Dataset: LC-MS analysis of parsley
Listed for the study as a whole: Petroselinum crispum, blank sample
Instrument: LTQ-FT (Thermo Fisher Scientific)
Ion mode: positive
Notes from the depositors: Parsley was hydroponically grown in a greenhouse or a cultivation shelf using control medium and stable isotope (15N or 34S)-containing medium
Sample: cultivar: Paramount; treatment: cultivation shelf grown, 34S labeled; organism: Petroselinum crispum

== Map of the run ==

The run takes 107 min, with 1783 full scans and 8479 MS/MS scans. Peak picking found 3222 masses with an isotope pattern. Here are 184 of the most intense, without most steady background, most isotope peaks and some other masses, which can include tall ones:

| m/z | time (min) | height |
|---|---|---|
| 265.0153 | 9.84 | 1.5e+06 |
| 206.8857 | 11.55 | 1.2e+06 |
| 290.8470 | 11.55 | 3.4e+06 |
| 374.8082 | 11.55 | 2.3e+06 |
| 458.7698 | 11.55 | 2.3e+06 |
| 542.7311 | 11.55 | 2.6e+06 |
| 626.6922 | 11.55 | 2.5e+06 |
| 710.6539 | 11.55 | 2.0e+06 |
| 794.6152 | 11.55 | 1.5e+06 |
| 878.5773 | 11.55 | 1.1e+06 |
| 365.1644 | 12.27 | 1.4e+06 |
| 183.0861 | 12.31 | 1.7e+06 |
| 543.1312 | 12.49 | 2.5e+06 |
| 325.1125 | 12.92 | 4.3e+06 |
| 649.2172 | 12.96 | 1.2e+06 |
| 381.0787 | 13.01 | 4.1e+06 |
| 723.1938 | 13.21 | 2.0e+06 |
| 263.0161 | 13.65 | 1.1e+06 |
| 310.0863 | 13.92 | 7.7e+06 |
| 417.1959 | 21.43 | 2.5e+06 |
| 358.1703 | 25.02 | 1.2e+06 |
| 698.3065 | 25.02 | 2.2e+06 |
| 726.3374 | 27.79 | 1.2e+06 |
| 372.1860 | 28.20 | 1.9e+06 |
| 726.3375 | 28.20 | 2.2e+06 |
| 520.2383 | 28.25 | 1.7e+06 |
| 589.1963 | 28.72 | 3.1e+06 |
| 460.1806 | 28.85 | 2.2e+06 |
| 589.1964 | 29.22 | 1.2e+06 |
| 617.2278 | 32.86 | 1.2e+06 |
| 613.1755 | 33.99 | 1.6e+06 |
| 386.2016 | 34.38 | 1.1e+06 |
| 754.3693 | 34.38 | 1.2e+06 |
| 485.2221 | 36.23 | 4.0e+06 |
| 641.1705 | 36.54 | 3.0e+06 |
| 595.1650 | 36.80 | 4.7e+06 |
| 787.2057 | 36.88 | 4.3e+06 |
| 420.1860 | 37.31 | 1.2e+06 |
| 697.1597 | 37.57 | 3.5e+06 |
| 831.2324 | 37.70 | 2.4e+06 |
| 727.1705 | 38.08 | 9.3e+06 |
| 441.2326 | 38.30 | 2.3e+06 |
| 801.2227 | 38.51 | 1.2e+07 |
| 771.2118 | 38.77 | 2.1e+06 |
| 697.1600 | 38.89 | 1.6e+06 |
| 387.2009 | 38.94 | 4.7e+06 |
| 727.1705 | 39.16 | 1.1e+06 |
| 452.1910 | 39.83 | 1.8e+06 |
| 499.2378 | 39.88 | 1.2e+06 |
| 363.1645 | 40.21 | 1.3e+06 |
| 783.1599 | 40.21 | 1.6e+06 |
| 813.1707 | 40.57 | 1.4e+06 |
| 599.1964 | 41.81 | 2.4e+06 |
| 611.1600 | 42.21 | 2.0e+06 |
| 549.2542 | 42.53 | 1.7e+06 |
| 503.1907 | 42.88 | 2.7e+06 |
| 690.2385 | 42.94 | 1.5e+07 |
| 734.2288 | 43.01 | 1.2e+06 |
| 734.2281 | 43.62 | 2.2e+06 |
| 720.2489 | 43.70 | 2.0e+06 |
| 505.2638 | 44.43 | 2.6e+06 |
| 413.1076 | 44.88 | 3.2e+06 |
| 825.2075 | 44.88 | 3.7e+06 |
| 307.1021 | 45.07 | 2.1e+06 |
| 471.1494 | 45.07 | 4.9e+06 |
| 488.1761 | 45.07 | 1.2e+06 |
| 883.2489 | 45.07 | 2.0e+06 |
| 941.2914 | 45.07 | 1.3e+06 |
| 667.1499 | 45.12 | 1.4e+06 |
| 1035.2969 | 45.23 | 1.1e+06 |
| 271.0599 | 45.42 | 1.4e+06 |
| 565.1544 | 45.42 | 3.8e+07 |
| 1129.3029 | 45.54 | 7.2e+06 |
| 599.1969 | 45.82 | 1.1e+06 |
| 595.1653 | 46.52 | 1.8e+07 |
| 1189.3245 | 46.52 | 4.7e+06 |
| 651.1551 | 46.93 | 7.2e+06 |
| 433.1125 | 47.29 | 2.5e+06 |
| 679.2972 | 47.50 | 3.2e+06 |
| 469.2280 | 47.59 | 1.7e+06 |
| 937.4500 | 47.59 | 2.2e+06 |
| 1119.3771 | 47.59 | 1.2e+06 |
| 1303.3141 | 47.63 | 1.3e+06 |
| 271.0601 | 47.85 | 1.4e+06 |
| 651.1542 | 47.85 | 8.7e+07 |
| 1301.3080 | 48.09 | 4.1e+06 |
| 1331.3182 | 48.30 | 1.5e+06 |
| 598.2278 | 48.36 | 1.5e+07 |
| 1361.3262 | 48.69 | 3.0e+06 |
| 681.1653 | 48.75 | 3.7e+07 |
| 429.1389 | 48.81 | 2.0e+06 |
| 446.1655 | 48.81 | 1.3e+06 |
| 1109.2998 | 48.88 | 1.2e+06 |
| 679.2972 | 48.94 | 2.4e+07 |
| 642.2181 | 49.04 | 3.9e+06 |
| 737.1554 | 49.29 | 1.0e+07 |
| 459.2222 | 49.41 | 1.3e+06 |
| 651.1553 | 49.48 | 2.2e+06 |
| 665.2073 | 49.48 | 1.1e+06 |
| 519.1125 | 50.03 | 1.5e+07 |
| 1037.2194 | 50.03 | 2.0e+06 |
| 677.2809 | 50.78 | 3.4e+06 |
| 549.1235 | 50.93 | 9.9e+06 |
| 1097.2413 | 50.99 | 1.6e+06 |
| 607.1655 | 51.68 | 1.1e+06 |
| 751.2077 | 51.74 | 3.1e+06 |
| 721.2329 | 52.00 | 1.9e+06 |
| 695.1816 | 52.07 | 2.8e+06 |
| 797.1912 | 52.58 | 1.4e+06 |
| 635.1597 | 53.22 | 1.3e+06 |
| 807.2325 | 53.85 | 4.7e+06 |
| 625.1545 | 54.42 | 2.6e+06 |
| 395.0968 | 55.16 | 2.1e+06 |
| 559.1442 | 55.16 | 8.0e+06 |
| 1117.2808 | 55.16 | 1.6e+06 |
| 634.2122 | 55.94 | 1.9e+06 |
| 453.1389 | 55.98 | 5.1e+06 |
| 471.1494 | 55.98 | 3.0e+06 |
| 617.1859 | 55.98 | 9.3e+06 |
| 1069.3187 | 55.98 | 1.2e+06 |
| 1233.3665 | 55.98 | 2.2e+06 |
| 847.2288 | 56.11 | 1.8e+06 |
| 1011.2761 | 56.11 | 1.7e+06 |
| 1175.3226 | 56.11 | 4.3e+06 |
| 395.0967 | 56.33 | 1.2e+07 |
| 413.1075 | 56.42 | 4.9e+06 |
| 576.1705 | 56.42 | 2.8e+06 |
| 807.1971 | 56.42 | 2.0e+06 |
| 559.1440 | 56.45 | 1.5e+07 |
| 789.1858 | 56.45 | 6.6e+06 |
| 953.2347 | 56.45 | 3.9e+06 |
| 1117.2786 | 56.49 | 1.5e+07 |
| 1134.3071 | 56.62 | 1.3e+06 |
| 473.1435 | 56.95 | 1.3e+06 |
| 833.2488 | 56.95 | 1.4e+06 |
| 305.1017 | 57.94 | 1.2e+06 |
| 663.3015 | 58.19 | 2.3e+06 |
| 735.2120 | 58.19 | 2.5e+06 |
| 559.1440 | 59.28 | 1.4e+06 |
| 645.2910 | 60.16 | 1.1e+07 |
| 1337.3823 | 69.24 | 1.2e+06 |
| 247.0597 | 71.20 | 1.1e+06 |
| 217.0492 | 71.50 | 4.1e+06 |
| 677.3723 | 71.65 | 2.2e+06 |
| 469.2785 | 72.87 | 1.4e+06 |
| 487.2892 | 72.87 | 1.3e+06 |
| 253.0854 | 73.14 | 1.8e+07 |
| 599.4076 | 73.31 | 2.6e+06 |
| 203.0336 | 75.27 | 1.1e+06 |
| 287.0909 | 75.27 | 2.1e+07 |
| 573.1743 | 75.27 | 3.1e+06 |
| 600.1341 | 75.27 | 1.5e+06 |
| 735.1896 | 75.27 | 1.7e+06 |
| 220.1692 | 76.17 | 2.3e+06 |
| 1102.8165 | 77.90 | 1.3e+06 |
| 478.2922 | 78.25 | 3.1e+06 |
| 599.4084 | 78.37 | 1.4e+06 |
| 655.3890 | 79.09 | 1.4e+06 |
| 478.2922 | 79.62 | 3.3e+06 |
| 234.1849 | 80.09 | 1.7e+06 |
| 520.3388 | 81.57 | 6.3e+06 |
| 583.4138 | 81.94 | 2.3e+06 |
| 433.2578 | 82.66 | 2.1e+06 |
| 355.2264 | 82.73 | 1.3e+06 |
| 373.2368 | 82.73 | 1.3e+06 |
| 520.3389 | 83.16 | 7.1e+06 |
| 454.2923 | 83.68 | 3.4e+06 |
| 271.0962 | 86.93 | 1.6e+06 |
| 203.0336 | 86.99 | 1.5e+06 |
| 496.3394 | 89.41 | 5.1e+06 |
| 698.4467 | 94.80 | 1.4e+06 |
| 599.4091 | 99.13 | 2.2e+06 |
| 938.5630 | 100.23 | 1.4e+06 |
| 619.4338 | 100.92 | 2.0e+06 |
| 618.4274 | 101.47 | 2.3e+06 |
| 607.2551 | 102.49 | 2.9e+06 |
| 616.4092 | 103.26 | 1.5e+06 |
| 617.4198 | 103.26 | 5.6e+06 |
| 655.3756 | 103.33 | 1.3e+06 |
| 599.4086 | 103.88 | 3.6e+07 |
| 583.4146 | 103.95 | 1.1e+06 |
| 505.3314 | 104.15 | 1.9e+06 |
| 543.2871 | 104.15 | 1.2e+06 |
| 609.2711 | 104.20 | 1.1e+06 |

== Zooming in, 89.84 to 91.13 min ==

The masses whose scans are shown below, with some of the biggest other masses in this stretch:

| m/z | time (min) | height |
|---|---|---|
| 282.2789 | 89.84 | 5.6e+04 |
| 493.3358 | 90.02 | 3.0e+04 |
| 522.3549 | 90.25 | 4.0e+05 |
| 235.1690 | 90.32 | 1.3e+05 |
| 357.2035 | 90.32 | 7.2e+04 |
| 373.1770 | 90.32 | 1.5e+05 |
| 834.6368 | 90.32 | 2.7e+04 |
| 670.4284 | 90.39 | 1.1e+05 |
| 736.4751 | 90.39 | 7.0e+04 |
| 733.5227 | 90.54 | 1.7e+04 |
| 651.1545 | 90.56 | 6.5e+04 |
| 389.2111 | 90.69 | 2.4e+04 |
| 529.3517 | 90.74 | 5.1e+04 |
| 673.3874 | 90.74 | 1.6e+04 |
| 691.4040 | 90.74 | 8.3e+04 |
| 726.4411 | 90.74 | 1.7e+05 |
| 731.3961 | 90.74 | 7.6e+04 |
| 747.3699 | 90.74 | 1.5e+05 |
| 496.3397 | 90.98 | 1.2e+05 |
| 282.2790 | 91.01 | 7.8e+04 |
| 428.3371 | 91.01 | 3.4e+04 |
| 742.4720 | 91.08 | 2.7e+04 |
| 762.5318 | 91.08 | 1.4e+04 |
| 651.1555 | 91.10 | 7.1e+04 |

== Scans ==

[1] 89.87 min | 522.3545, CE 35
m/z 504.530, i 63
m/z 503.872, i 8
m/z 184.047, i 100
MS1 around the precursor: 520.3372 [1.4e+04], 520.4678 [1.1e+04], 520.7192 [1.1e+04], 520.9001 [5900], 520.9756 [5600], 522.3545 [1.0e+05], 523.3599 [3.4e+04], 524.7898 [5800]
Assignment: Best ion formula, uncertain: C26H53NO7P+. This scan alone may not settle the call.

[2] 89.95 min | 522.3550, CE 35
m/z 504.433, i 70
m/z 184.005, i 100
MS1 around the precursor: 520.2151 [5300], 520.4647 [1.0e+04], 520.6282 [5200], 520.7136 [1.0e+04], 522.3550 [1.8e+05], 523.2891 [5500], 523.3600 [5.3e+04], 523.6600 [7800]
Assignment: Best ion formula, uncertain: C26H53NO7P+. This scan alone may not settle the call.

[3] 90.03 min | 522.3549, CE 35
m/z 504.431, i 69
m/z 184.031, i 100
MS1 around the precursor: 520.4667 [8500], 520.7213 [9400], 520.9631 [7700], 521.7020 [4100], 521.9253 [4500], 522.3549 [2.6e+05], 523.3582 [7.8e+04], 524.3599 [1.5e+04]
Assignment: Best ion formula, uncertain: C26H53NO7P+. Class: Glycerophospholipids. This scan alone may not settle the call.

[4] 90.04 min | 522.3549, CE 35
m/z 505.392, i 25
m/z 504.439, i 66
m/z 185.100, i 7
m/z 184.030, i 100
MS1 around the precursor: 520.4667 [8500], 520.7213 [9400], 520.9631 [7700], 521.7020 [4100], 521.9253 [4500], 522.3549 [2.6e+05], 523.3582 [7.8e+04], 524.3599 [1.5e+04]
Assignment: Best ion formula, uncertain: C26H53NO7P+.

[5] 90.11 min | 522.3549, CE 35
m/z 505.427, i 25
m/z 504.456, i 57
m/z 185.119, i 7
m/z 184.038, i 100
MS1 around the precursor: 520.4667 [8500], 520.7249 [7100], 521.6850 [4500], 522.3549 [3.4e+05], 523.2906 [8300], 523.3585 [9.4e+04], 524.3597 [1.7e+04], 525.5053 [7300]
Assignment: Best ion formula, uncertain: C26H53NO7P+. This scan alone may not settle the call.

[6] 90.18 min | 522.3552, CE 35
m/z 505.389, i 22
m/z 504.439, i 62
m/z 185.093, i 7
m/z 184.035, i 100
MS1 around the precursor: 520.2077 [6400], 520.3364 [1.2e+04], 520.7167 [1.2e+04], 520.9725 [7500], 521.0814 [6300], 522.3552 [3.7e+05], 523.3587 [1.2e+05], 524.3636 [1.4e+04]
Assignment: Best ion formula, uncertain: C26H53NO7P+. This scan alone may not settle the call. Some main peaks are unassigned, so the spectrum may be mixed.

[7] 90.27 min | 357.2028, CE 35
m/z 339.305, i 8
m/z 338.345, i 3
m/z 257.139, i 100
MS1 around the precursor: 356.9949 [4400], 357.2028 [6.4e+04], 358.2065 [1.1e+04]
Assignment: Tentative formulas, best first: C15H34O7P+ 0.12.

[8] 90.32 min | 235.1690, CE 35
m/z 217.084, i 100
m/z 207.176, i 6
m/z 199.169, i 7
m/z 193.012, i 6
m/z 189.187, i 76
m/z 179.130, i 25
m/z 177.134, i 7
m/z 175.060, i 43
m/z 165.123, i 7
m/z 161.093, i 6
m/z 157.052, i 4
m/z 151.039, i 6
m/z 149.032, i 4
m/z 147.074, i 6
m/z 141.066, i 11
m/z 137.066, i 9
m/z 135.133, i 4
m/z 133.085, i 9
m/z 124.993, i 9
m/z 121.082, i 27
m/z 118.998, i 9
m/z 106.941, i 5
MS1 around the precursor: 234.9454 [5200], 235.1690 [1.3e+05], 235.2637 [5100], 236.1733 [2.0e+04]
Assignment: Best ion formula, uncertain: C15H23O2+. The call may need more than this one scan. Some main peaks are unassigned, so the spectrum may be mixed.

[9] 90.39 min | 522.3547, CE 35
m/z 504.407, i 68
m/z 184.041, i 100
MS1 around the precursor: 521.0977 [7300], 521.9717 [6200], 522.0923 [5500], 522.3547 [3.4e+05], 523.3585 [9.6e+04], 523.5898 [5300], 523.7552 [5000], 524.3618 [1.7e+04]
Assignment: Best ion formula, uncertain: C26H53NO7P+. This scan alone may not settle the call.

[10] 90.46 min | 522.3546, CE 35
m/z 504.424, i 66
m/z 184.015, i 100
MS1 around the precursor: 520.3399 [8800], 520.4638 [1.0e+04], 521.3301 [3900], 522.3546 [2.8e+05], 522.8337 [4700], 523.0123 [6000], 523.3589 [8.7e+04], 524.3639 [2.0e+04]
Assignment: Best ion formula, uncertain: C26H53NO7P+. This scan alone may not settle the call.
Peak assignments: 184.015: C7H7NO3P+

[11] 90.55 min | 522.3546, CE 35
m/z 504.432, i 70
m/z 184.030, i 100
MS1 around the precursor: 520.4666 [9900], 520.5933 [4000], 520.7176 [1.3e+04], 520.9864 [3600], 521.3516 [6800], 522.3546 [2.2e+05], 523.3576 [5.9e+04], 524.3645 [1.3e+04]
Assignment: Best ion formula, uncertain: C26H53NO7P+. This scan alone may not settle the call.

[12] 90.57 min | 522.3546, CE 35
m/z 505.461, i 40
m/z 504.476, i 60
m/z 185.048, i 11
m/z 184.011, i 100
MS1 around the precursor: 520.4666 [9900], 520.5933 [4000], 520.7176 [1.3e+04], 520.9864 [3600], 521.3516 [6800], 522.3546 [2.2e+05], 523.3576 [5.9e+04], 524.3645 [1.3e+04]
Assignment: Best ion formula, uncertain: C26H53NO7P+. This scan alone may not settle the call. Some main peaks are unassigned, so the spectrum may be mixed.

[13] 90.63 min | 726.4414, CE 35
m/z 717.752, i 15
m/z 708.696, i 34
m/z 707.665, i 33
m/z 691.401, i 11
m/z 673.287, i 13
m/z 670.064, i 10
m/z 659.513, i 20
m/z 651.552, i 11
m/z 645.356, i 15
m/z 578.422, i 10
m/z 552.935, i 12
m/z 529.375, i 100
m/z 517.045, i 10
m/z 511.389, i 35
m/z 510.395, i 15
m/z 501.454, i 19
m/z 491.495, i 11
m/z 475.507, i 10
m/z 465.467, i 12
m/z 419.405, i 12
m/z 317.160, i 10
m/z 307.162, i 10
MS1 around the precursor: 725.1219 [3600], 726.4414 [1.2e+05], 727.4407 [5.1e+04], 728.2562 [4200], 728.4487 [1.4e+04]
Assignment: Best ion formula, uncertain: C38H64NO12+.

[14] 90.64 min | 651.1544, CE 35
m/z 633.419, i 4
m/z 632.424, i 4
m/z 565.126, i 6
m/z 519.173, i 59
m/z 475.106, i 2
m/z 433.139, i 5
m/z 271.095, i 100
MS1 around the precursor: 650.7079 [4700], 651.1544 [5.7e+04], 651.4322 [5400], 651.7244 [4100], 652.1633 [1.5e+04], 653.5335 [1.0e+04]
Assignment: Tentative formulas, best first: C23H32N4O16P+ 0.12.

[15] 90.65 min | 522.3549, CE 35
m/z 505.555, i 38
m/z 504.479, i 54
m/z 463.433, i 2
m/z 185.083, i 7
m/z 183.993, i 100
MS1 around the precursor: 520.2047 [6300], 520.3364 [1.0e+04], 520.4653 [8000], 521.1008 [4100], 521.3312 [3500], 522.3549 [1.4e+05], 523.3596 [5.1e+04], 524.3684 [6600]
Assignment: Best ion formula, uncertain: C26H53NO7P+. This scan alone may not settle the call.
Peak assignments: 183.993: C7H5O4P+•

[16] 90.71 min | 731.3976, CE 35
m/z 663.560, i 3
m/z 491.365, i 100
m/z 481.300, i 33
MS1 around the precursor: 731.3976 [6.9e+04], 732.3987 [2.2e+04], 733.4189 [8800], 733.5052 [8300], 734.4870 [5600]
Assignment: Elutes with scan 13, and the two masses fit one molecule, C38H60O12, as [M+NH4]+ there and [M+Na]+ here. The ion is then C38H60NaO12+.
Peak assignments: 481.300: C23H45O10+

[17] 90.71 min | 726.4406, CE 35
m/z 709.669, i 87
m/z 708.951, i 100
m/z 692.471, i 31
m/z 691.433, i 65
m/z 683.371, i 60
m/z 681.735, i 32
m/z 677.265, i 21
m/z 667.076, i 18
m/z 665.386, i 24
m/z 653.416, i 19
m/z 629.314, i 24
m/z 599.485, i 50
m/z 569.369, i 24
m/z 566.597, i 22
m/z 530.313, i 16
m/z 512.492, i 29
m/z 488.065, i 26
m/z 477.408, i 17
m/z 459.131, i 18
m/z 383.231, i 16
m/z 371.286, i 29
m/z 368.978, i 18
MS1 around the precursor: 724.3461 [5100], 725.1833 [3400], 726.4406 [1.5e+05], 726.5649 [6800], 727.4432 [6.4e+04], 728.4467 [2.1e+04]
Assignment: Best ion formula, uncertain: C38H64NO12+. Another ion of the same compound would help confirm this. Some main peaks are unassigned, so the spectrum may be mixed.

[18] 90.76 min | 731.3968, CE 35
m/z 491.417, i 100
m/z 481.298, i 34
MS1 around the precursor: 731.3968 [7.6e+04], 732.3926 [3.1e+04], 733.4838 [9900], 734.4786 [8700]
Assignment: Appears at about the same time as scan 13, and together they fit one molecule, C38H60O12, as [M+NH4]+ there and [M+Na]+ here. So this ion is probably C38H60NaO12+.

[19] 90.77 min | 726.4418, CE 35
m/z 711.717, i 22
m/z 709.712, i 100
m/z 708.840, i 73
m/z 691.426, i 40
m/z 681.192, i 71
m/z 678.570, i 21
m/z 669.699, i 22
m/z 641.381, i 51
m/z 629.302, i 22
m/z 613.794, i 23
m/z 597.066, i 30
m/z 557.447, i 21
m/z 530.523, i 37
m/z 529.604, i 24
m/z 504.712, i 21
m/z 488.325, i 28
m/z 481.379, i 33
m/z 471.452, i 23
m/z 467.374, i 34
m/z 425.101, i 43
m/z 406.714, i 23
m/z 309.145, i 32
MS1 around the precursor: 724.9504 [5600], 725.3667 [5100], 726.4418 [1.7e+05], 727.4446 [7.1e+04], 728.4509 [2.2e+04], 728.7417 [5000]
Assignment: Best ion formula, uncertain: C38H64NO12+. Another ion of the same compound would help confirm this. Some main peaks are unassigned, so the spectrum may be mixed.

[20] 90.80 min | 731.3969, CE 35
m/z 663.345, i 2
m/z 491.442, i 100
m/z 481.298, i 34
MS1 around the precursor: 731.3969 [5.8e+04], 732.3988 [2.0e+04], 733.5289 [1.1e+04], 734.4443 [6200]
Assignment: Appears at about the same time as scan 13, and together they fit one molecule, C38H60O12, as [M+NH4]+ there and [M+Na]+ here. The ion is then C38H60NaO12+.

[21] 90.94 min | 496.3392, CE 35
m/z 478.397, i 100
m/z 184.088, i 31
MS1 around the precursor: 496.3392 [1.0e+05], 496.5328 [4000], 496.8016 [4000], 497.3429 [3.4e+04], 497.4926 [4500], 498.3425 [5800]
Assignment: Best ion formula, uncertain: C24H51NO7P+. This scan alone may not settle the call. Some main peaks are unassigned, so the spectrum may be mixed.

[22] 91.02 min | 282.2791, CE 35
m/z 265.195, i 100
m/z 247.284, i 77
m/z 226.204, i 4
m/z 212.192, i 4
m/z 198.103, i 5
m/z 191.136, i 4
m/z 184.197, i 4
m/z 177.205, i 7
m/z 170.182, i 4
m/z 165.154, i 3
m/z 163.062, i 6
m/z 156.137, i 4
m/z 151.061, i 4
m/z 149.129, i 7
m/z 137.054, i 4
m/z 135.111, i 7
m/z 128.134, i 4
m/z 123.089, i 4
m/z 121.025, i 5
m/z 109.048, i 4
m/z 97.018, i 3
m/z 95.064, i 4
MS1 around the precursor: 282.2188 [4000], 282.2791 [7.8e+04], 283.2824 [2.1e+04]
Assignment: Best ion formula, uncertain: C18H36NO+. Some main peaks are unassigned, so the spectrum may be mixed.

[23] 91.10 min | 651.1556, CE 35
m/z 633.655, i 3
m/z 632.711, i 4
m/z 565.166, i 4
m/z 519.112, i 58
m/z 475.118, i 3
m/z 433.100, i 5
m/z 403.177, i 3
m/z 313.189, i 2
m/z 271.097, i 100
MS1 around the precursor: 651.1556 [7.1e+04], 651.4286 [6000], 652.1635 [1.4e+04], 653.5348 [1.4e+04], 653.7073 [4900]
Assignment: Best ion formula, uncertain: C27H32NaO17+. This scan alone may not settle the call.
Peak assignments: 519.112: C22H24NaO13+; 433.100: C17H21O13+; 271.097: C16H15O4+

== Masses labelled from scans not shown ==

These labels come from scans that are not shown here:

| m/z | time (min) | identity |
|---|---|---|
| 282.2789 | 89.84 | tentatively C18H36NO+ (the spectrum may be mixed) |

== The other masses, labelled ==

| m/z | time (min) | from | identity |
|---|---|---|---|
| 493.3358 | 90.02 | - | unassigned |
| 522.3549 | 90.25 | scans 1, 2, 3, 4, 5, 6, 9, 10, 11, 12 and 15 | tentatively C26H53NO7P+ |
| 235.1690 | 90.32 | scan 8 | tentatively C15H23O2+ (the spectrum may be mixed) |
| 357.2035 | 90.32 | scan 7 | unassigned |
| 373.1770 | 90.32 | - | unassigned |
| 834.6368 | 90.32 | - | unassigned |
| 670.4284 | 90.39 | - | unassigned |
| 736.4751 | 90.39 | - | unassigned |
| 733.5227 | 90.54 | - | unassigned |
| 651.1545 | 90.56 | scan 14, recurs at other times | unassigned (perhaps background, or a peak's tail) |
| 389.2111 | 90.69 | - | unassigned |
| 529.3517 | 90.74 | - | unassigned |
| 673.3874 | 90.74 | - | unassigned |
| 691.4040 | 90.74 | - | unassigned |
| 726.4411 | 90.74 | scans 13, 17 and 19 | tentatively C38H64NO12+, which with 731.3961 and 747.3699 fits [M+NH4]+ of C38H60O12 |
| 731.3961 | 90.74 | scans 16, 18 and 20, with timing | probably [M+Na]+ of the molecule that gives 726.4411 (tentatively C38H60O12) |
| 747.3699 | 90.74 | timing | probably [M+K]+ of the molecule that gives 726.4411 (tentatively C38H60O12) |
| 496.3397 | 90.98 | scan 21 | tentatively C24H51NO7P+ (the spectrum may be mixed) |
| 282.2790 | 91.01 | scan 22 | tentatively C18H36NO+ (the spectrum may be mixed) |
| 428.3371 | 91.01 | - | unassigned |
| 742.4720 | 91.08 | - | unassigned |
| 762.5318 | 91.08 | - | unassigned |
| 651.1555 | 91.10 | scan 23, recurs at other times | tentatively C27H32NaO17+ (perhaps background, or a peak's tail) |

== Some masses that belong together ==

- At 90.74 min, 3 masses probably come from one molecule, C38H60O12: 726.4411 [M+NH4]+, 731.3961 [M+Na]+ and 747.3699 [M+K]+.